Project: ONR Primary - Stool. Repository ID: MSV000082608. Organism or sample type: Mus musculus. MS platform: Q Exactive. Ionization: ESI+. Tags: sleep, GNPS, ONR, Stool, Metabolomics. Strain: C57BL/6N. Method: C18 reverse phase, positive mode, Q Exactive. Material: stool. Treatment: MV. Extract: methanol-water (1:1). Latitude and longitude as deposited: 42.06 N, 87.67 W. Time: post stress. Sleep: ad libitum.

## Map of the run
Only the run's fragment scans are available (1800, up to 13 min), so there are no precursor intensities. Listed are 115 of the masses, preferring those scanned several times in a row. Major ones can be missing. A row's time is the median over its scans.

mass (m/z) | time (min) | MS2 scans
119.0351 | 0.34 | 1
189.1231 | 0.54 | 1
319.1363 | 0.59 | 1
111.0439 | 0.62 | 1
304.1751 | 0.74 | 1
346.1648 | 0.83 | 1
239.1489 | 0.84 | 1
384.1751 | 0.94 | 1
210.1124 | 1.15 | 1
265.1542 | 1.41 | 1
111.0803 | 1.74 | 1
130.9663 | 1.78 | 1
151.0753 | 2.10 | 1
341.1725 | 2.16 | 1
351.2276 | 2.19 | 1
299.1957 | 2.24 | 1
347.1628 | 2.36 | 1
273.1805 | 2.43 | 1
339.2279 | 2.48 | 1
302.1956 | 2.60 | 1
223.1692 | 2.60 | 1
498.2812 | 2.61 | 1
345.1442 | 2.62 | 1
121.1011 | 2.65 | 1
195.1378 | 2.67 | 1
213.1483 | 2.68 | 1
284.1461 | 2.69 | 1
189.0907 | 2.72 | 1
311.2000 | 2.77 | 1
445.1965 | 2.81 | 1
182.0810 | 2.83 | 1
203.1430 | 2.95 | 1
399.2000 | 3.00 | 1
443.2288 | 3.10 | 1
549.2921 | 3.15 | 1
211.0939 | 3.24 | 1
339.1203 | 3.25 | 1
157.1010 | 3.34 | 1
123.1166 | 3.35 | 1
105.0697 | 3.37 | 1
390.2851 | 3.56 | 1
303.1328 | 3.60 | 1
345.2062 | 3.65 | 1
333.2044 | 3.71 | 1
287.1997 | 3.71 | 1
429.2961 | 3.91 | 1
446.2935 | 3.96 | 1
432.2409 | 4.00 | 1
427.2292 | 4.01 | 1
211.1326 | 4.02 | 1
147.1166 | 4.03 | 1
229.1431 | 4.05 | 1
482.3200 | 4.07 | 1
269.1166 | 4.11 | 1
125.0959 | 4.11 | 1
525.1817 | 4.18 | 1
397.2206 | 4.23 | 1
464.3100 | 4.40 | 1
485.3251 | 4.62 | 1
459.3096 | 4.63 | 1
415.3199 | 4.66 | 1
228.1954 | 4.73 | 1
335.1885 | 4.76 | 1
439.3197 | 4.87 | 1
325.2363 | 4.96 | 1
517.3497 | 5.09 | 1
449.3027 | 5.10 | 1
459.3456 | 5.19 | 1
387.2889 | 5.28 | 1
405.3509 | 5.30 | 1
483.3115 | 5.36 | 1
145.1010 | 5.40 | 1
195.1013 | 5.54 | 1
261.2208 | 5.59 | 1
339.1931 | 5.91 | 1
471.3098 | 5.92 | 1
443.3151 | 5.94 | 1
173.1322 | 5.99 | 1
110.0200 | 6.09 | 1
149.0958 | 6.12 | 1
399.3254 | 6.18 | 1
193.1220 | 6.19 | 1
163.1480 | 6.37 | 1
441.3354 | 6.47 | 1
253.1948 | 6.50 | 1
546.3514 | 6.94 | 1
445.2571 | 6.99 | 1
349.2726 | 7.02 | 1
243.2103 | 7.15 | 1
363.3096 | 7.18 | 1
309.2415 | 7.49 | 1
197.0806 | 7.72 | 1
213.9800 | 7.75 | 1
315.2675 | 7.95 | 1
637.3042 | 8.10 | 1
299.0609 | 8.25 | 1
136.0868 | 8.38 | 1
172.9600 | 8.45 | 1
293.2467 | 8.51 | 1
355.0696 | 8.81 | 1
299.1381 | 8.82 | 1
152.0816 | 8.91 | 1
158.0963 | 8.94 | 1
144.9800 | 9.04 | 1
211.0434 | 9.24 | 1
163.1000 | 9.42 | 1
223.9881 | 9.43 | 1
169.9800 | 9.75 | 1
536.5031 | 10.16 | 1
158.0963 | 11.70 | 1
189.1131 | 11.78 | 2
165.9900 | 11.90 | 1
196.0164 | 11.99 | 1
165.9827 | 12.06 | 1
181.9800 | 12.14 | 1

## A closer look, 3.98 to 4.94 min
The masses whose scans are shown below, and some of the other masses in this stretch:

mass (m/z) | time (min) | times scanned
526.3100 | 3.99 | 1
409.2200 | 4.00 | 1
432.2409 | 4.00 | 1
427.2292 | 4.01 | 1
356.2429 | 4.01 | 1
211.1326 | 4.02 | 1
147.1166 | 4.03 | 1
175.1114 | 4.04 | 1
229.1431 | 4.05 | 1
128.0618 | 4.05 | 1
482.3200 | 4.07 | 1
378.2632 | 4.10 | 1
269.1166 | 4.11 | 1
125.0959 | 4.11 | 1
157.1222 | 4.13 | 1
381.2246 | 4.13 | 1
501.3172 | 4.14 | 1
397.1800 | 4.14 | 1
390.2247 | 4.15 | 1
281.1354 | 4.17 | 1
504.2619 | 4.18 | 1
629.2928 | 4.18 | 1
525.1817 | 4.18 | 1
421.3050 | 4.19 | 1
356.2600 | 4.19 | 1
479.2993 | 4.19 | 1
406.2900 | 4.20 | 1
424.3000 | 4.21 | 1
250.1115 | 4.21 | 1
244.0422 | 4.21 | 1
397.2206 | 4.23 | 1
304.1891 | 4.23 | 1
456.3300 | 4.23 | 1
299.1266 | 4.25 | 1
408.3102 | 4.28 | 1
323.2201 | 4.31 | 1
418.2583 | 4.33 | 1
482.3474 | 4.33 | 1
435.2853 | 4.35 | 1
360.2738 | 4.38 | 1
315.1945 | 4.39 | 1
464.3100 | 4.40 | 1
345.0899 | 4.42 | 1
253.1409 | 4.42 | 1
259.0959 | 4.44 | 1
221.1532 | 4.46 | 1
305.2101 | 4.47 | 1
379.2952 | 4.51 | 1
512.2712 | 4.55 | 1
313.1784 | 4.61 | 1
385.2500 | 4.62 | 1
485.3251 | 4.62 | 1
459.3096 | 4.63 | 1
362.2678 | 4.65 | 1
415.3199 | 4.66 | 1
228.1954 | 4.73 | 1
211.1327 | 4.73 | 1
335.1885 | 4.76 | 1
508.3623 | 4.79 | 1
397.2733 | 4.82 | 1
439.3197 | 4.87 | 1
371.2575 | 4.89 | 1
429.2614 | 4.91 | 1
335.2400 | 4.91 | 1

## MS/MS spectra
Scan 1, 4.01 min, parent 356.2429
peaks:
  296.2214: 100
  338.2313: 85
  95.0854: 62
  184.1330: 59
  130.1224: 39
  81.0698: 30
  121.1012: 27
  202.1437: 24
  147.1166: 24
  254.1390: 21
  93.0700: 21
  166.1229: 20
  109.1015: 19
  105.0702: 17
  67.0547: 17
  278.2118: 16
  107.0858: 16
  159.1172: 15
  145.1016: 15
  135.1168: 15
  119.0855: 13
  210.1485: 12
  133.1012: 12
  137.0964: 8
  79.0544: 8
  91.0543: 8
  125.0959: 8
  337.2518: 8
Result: The ion is C19H34NO5+.
Peaks:
67.0547: C5H7+
79.0544: C6H7+
81.0698: C6H9+
91.0543: C7H7+
93.0700: C7H9+
95.0854: C7H11+
105.0702: C8H9+
107.0858: C8H11+
109.1015: C8H13+
119.0855: C9H11+
121.1012: C9H13+
125.0959: C8H13O+
130.1224: C7H16NO+
133.1012: C10H13+
135.1168: C10H15+
137.0964: C9H13O+
145.1016: C11H13+
147.1166: C11H15+
159.1172: C12H15+
166.1229: C10H16NO+
184.1330: C10H18NO2+
202.1437: C10H20NO3+
210.1485: C12H20NO2+
254.1390: C13H20NO4+
278.2118: C17H28NO2+
296.2214: C17H30NO3+
338.2313: C19H32NO4+

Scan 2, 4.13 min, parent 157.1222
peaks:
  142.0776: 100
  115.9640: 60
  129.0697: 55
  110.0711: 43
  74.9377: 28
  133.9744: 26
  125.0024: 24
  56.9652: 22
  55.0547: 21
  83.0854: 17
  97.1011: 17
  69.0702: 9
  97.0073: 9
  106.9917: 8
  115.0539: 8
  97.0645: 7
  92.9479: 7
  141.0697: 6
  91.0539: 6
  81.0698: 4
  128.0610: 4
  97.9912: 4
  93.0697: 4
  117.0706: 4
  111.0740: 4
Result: Tentative composition C9H17O2+. Much of the strong signal is not assigned to this ion.

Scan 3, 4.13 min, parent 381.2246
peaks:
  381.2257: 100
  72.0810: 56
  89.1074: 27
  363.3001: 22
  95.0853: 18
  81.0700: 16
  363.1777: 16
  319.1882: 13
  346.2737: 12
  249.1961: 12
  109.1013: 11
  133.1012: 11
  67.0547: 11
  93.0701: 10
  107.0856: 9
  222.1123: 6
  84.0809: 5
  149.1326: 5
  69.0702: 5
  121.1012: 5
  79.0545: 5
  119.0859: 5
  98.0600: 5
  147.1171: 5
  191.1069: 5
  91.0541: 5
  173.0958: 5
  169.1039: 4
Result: Tentative composition C19H34NaO6+.

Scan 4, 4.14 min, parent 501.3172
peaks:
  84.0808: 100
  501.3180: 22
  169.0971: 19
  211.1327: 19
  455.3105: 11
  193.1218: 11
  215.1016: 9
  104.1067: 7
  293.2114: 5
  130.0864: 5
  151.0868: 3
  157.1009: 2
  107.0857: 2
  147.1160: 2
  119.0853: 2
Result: Formula candidates: C25H45N2O8+ 0.77. Top candidate: [M+H]+ of C25H44N2O8. If C25H45N2O8+: fragment formulas: 455.3105 C24H43N2O6+, 293.2114 C18H29O3+, 215.1016 C9H15N2O4+, 211.1327 C12H19O3+, 193.1218 C12H17O2+, 169.0971 C8H13N2O2+, 130.0864 C6H12NO2+, 104.1067 C5H14NO+, 84.0808 C5H10N+.

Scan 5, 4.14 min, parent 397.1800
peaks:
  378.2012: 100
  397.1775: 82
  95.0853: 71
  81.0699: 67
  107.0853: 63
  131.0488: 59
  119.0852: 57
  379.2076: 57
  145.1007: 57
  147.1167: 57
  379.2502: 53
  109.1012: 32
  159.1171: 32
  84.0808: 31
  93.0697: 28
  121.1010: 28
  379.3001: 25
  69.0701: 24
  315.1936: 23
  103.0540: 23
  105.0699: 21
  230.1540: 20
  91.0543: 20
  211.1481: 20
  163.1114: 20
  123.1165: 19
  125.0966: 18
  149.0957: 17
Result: Low-mass fragments fit 163.1114 C11H15O+, 159.1171 C12H15+, 149.0957 C10H13O+, 147.1167 C11H15+, 145.1007 C11H13+, 125.0966 C8H13O+, 123.1165 C9H15+, 121.1010 C9H13+, 119.0852 C9H11+, 109.1012 C8H13+, 107.0853 C8H11+, 105.0699 C8H9+, 103.0540 C8H7+, 95.0853 C7H11+, 93.0697 C7H9+, 91.0543 C7H7+, 84.0808 C5H10N+, 81.0699 C6H9+, 69.0701 C5H9+. Possible markers: 91.0543 (benzyl or tropylium), 84.0808 (lysine or pipecolate immonium).

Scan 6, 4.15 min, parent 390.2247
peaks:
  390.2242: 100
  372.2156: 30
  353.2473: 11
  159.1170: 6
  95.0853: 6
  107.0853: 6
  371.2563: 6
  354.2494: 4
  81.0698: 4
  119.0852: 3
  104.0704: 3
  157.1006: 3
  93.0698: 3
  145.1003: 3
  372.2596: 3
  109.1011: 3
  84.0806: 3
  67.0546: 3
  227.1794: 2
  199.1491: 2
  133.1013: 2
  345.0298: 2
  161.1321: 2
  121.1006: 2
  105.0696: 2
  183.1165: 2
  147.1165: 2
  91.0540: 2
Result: Tentative composition C20H33NNaO5+.
Peaks:
67.0546: C5H7+
81.0698: C6H9+
84.0806: C5H10N+
91.0540: C7H7+
93.0698: C7H9+
95.0853: C7H11+
104.0704: C4H10NO2+
105.0696: C8H9+
107.0853: C8H11+
109.1011: C8H13+
119.0852: C9H11+
121.1006: C9H13+
133.1013: C10H13+
145.1003: C11H13+
147.1165: C11H15+
157.1006: C12H13+
159.1170: C12H15+
161.1321: C12H17+
183.1165: C14H15+
227.1794: C17H23+
372.2156: C20H31NNaO4+
390.2242: C20H33NNaO5+ (precursor)

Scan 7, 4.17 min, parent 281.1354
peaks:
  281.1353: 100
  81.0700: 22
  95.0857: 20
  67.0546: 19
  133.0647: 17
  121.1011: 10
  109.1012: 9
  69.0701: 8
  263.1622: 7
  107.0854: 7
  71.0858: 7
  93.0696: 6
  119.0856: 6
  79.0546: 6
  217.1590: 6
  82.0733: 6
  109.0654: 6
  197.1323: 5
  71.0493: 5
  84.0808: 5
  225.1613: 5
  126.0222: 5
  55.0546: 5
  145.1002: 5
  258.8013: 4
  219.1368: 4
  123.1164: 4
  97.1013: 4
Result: Low-mass fragments fit 123.1164 C9H15+, 121.1011 C9H13+, 119.0856 C9H11+, 109.1012 C8H13+, 109.0654 C7H9O+, 107.0854 C8H11+, 97.1013 C7H13+, 95.0857 C7H11+, 93.0696 C7H9+, 84.0808 C5H10N+, 81.0700 C6H9+, 79.0546 C6H7+, 71.0858 C5H11+, 71.0493 C4H7O+, 69.0701 C5H9+, 67.0546 C5H7+, 55.0546 C4H7+. Possible markers: 84.0808 (lysine or pipecolate immonium).

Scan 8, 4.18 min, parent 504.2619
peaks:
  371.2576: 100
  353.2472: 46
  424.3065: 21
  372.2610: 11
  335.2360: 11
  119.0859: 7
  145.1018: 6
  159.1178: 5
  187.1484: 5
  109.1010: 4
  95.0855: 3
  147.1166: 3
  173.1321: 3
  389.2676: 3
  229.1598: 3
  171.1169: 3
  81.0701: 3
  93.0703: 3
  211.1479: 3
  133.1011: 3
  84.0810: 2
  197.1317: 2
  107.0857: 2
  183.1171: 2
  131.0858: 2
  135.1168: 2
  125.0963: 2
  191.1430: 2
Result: Tentative composition C24H42NO8S+. Much of the strong signal is not assigned to this ion.

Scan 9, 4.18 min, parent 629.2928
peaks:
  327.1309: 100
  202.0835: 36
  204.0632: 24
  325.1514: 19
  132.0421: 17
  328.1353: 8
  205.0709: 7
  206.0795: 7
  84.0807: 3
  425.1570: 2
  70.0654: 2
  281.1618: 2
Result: Likely formula C33H42N4O7 ([M+Na]+, ion C33H42N4NaO7+).
Peaks:
132.0421: C6H7NNaO+
202.0835: C10H13NNaO2+
204.0632: C9H11NNaO3+

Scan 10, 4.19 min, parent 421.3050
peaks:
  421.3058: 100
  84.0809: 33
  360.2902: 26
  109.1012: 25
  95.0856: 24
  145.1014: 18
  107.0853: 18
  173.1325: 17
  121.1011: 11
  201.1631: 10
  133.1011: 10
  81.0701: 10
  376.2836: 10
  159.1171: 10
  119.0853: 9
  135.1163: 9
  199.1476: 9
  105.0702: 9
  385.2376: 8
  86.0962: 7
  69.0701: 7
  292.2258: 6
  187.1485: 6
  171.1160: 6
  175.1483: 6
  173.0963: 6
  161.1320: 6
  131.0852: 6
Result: Tentative composition C24H41N2O4+.
Peaks:
69.0701: C5H9+
81.0701: C6H9+
84.0809: C5H10N+
86.0962: C5H12N+
95.0856: C7H11+
105.0702: C8H9+
107.0853: C8H11+
109.1012: C8H13+
119.0853: C9H11+
121.1011: C9H13+
131.0852: C10H11+
133.1011: C10H13+
135.1163: C10H15+
145.1014: C11H13+
159.1171: C12H15+
161.1320: C12H17+
171.1160: C13H15+
173.0963: C12H13O+
173.1325: C13H17+
175.1483: C13H19+
187.1485: C14H19+
199.1476: C15H19+
201.1631: C15H21+
292.2258: C18H30NO2+
360.2902: C23H38NO2+
376.2836: C23H38NO3+
421.3058: C24H41N2O4+ (precursor)

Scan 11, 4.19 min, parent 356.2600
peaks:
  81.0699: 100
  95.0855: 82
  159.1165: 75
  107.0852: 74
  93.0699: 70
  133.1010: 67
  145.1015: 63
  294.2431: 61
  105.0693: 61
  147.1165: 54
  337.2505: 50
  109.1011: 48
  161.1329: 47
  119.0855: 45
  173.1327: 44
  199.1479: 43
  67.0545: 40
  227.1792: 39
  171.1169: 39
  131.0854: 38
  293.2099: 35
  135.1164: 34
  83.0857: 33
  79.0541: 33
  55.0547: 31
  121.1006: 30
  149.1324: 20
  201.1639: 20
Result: Low-mass fragments fit 173.1327 C13H17+, 171.1169 C13H15+, 161.1329 C12H17+, 159.1165 C12H15+, 149.1324 C11H17+, 147.1165 C11H15+, 145.1015 C11H13+, 135.1164 C10H15+, 133.1010 C10H13+, 131.0854 C10H11+, 121.1006 C9H13+, 119.0855 C9H11+, 109.1011 C8H13+, 107.0852 C8H11+, 105.0693 C8H9+, 95.0855 C7H11+, 93.0699 C7H9+, 83.0857 C6H11+, 81.0699 C6H9+, 79.0541 C6H7+, 67.0545 C5H7+, 55.0547 C4H7+. Formula candidates: C20H38NO2S+ 0.43.

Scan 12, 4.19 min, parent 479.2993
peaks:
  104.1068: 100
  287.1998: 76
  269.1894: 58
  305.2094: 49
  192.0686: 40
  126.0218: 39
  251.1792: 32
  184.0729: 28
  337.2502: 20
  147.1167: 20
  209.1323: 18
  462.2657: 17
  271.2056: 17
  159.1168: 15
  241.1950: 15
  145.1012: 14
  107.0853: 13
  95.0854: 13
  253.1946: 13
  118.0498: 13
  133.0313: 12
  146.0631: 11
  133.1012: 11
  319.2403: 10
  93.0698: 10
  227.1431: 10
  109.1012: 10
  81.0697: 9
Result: Likely formula C27H42O7 ([M+H]+, ion C27H43O7+).
Peaks:
81.0697: C6H9+
93.0698: C7H9+
95.0854: C7H11+
107.0853: C8H11+
109.1012: C8H13+
133.1012: C10H13+
145.1012: C11H13+
147.1167: C11H15+
159.1168: C12H15+
209.1323: C16H17+
227.1431: C16H19O+
241.1950: C18H25+
251.1792: C19H23+
253.1946: C19H25+
269.1894: C19H25O+
271.2056: C19H27O+
287.1998: C19H27O2+
305.2094: C19H29O3+
319.2403: C24H31+

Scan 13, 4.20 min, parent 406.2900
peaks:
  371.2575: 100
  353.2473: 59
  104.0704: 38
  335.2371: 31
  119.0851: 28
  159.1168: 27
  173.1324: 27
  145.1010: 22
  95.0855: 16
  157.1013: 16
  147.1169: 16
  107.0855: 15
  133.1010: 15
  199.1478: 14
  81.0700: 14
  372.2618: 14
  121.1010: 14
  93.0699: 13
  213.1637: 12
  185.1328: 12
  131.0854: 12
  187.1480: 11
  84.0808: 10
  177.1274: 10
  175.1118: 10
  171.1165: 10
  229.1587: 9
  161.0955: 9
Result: Low-mass fragments fit 173.1324 C13H17+, 171.1165 C13H15+, 159.1168 C12H15+, 157.1013 C12H13+, 147.1169 C11H15+, 145.1010 C11H13+, 133.1010 C10H13+, 131.0854 C10H11+, 121.1010 C9H13+, 119.0851 C9H11+, 107.0855 C8H11+, 104.0704 C4H10NO2+, 95.0855 C7H11+, 93.0699 C7H9+, 84.0808 C5H10N+, 81.0700 C6H9+.

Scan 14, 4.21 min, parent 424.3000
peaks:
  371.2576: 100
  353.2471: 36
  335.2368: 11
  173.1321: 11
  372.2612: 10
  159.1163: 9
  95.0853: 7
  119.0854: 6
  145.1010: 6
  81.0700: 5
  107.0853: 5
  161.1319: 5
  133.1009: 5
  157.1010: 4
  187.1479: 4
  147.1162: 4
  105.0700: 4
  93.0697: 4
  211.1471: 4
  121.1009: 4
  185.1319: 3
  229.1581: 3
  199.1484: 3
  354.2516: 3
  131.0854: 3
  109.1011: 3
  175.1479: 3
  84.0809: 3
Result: Low-mass fragments fit 173.1321 C13H17+, 159.1163 C12H15+, 145.1010 C11H13+, 119.0854 C9H11+, 95.0853 C7H11+, 81.0700 C6H9+.

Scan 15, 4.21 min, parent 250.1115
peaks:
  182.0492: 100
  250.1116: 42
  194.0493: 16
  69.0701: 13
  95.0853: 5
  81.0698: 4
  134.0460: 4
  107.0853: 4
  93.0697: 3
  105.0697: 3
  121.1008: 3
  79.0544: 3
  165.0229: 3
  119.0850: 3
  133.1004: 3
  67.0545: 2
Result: [M+H]+ of C11H15N5S; best candidate, uncertain: N-(3-methylbut-2-enyl)-2-methylsulfanyl-7H-purin-6-amine, CSc1nc(NCC=C(C)C)c2[nH]cnc2n1.
Peaks:
69.0701: C5H9+
81.0698: C6H9+
95.0853: C7H11+
134.0460: C5H4N5+
182.0492: C6H8N5S+
194.0493: C7H8N5S+
250.1116: C11H16N5S+ (precursor)
Chance of each structure for C11H15N5S [M+H]+:
N-(3-methylbut-2-enyl)-2-methylsulfanyl-7H-purin-6-amine, CSc1nc(NCC=C(C)C)c2[nH]cnc2n1 0.60
not listed 0.40

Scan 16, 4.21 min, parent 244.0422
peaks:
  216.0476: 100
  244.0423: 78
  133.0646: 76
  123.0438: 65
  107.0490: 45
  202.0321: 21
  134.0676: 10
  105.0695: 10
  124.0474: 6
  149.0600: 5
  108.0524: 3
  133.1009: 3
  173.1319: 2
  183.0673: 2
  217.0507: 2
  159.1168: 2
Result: Tentative composition C13H10NO2S+.
Peaks:
107.0490: C7H7O+
123.0438: C7H7O2+
202.0321: C11H8NOS+
216.0476: C12H10NOS+
244.0423: C13H10NO2S+ (precursor)

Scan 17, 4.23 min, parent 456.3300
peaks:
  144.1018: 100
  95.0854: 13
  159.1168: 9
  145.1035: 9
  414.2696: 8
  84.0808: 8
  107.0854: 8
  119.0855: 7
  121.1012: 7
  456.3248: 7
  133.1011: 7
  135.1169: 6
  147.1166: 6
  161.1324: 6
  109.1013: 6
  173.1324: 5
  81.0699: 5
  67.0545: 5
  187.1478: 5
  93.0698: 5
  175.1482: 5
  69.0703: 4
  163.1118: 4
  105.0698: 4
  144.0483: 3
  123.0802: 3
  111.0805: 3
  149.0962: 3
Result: Low-mass fragments fit 173.1324 C13H17+, 161.1324 C12H17+, 159.1168 C12H15+, 147.1166 C11H15+, 144.1018 C7H14NO2+, 135.1169 C10H15+, 133.1011 C10H13+, 121.1012 C9H13+, 119.0855 C9H11+, 109.1013 C8H13+, 107.0854 C8H11+, 95.0854 C7H11+, 84.0808 C5H10N+, 81.0699 C6H9+, 67.0545 C5H7+. Formula candidates: C25H46NO6+ 0.39.

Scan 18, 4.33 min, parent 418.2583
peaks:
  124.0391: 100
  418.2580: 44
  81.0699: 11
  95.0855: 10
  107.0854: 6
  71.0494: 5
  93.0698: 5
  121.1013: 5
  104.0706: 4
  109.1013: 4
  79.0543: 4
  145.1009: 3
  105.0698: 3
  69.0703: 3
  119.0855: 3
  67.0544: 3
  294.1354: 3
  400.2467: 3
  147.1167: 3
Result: Best formula C24H35NO5 as [M+H]+; not identified further.
Peaks:
71.0494: C4H7O+
81.0699: C6H9+
93.0698: C7H9+
95.0855: C7H11+
104.0706: C4H10NO2+
107.0854: C8H11+
121.1013: C9H13+
124.0391: C6H6NO2+
418.2580: C24H36NO5+ (precursor)

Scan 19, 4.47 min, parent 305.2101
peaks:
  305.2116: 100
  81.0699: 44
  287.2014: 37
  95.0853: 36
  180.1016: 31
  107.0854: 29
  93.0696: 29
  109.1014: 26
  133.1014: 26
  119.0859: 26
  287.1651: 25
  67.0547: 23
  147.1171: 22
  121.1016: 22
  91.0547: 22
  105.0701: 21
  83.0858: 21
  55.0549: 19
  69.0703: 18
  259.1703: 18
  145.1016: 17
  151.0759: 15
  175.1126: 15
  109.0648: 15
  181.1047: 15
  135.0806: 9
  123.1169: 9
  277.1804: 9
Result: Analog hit: FA 18:4;O | [M+H-H2O]+ | delta +30.0106 | +CH2O. That gives C19H29O3+. Treat the relationship as a lead only.
Peaks:
55.0549: C4H7+
67.0547: C5H7+
69.0703: C5H9+
81.0699: C6H9+
83.0858: C6H11+
91.0547: C7H7+
93.0696: C7H9+
95.0853: C7H11+
105.0701: C8H9+
107.0854: C8H11+
109.0648: C7H9O+
109.1014: C8H13+
119.0859: C9H11+
121.1016: C9H13+
123.1169: C9H15+
133.1014: C10H13+
135.0806: C9H11O+
145.1016: C11H13+
147.1171: C11H15+
151.0759: C9H11O2+
287.2014: C19H27O2+
305.2116: C19H29O3+ (precursor)

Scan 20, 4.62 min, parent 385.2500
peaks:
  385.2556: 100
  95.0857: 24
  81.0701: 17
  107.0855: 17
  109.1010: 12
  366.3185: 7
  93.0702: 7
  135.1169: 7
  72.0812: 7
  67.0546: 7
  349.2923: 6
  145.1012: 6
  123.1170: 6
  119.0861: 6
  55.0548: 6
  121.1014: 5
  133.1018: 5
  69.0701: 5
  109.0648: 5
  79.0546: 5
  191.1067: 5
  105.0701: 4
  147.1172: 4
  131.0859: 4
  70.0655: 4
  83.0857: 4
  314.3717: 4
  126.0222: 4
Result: Low-mass fragments fit 147.1172 C11H15+, 145.1012 C11H13+, 135.1169 C10H15+, 131.0859 C10H11+, 123.1170 C9H15+, 121.1014 C9H13+, 119.0861 C9H11+, 109.1010 C8H13+, 109.0648 C7H9O+, 107.0855 C8H11+, 105.0701 C8H9+, 95.0857 C7H11+, 93.0702 C7H9+, 83.0857 C6H11+, 81.0701 C6H9+, 79.0546 C6H7+, 72.0812 C4H10N+, 70.0655 C4H8N+, 69.0701 C5H9+, 67.0546 C5H7+, 55.0548 C4H7+. Possible markers: 70.0655 (proline immonium).

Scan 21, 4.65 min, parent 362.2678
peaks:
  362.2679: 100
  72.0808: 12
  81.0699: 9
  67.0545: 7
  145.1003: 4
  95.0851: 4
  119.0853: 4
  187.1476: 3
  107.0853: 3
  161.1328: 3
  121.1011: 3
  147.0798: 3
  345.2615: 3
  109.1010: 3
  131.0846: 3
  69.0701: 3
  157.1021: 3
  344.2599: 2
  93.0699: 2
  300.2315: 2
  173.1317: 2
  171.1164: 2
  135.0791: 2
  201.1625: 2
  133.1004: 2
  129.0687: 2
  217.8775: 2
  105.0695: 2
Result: The ion is C22H36NO3+.
Peaks:
67.0545: C5H7+
69.0701: C5H9+
72.0808: C4H10N+
81.0699: C6H9+
93.0699: C7H9+
95.0851: C7H11+
105.0695: C8H9+
107.0853: C8H11+
109.1010: C8H13+
119.0853: C9H11+
121.1011: C9H13+
131.0846: C10H11+
133.1004: C10H13+
145.1003: C11H13+
147.0798: C10H11O+
161.1328: C12H17+
171.1164: C13H15+
173.1317: C13H17+
187.1476: C14H19+
300.2315: C20H30NO+
362.2679: C22H36NO3+ (precursor)

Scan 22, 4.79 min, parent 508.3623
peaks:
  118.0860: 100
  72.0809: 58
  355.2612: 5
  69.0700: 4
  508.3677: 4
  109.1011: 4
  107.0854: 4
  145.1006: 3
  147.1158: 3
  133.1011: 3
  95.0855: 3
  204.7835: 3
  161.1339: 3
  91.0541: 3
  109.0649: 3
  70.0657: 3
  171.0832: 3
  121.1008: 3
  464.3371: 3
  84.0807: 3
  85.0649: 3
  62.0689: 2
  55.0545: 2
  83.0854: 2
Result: Likely formula C29H49NO6 ([M+H]+, ion C29H50NO6+).
Peaks:
69.0700: C5H9+
72.0809: C4H10N+
118.0860: C5H12NO2+
508.3677: C29H50NO6+ (precursor)
Chance of each structure for C29H49NO6 [M+H]+:
CC(C)C(NC1CCC2(C)C(C1)CC(O)C1C2CC(O)C2(C)C(C(C)CCC(=O)O)CCC12)C(=O)O (in silico) 0.14
not listed 0.86

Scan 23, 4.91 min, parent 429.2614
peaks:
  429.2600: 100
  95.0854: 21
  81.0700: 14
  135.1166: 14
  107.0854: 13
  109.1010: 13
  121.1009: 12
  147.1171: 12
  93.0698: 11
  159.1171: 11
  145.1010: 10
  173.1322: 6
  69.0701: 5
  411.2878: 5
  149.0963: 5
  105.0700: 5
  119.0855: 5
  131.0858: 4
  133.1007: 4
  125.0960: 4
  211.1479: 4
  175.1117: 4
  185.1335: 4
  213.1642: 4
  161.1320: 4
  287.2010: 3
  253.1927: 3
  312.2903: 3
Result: Likely formula C24H38O5 ([M+Na]+, ion C24H38NaO5+).
Peaks:
69.0701: C5H9+
81.0700: C6H9+
93.0698: C7H9+
95.0854: C7H11+
105.0700: C8H9+
107.0854: C8H11+
109.1010: C8H13+
119.0855: C9H11+
121.1009: C9H13+
125.0960: C8H13O+
131.0858: C10H11+
133.1007: C10H13+
135.1166: C10H15+
145.1010: C11H13+
147.1171: C11H15+
149.0963: C10H13O+
159.1171: C12H15+
161.1320: C12H17+
173.1322: C13H17+
175.1117: C12H15O+
211.1479: C16H19+
213.1642: C16H21+
287.2010: C19H27O2+
429.2600: C24H38NaO5+ (precursor)

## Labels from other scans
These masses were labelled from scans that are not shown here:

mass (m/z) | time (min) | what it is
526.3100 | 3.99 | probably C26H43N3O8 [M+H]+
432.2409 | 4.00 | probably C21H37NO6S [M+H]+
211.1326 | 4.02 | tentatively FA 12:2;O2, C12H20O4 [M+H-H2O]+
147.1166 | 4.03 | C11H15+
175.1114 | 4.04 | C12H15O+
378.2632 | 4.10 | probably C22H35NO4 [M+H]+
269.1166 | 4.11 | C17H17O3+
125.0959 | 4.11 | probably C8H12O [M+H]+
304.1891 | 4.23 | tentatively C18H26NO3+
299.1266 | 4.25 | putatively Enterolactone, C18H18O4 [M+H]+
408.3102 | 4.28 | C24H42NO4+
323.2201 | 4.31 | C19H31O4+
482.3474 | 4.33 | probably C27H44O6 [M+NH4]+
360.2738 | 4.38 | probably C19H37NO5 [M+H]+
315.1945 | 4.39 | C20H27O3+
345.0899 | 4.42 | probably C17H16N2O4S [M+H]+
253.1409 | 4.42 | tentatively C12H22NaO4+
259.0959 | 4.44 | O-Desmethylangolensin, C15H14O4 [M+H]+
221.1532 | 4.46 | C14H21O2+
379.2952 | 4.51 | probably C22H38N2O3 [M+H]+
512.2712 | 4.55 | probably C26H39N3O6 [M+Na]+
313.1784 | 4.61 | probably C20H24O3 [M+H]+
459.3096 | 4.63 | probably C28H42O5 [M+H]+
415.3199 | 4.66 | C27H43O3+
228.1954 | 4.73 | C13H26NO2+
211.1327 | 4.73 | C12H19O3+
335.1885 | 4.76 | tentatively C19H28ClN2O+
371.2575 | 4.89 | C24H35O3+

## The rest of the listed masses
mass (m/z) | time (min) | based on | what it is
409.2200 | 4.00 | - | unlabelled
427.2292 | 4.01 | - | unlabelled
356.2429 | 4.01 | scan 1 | C19H34NO5+
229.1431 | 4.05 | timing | probably [M+H]+ of the molecule that gives 211.1326 (tentatively FA 12:2;O2)
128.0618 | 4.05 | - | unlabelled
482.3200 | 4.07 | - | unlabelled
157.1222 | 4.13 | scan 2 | tentatively C9H17O2+ (the spectrum may be mixed)
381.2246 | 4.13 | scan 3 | tentatively C19H34NaO6+
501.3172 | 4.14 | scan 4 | unlabelled
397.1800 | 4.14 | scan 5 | unlabelled
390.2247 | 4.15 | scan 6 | tentatively C20H33NNaO5+
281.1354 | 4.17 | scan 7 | unlabelled
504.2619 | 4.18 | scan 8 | tentatively C24H42NO8S+ (the spectrum may be mixed)
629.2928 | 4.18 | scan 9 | probably C33H42N4O7 [M+Na]+
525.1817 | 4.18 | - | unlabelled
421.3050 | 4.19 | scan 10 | tentatively C24H41N2O4+
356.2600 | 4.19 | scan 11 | unlabelled
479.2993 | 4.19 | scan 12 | probably C27H42O7 [M+H]+
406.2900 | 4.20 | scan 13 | unlabelled
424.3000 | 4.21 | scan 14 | unlabelled
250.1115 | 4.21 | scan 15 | tentatively N-(3-methylbut-2-enyl)-2-methylsulfanyl-7H-purin-6-amine, C11H15N5S [M+H]+
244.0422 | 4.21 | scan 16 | tentatively C13H10NO2S+
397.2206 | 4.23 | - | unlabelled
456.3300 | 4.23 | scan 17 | unlabelled
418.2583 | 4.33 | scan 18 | probably C24H35NO5 [M+H]+
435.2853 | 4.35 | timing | probably [M+NH4]+ of the molecule that gives 418.2583 (C24H35NO5)
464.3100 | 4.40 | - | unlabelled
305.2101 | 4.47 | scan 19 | C19H29O3+
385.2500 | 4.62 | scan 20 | unlabelled
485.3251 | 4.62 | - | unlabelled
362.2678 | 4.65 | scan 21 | C22H36NO3+
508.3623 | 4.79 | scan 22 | probably C29H49NO6 [M+H]+
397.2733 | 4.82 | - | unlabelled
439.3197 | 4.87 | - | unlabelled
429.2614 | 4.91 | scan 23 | probably C24H38O5 [M+Na]+
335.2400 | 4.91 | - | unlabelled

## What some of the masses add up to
- At 4.02 min, 2 masses probably come from one molecule, tentatively FA 12:2;O2 (C12H20O4): 211.1326 [M+H-H2O]+ and 229.1431 [M+H]+.
- At 4.33 min, 2 masses probably come from one molecule, C24H35NO5: 418.2583 [M+H]+ and 435.2853 [M+NH4]+.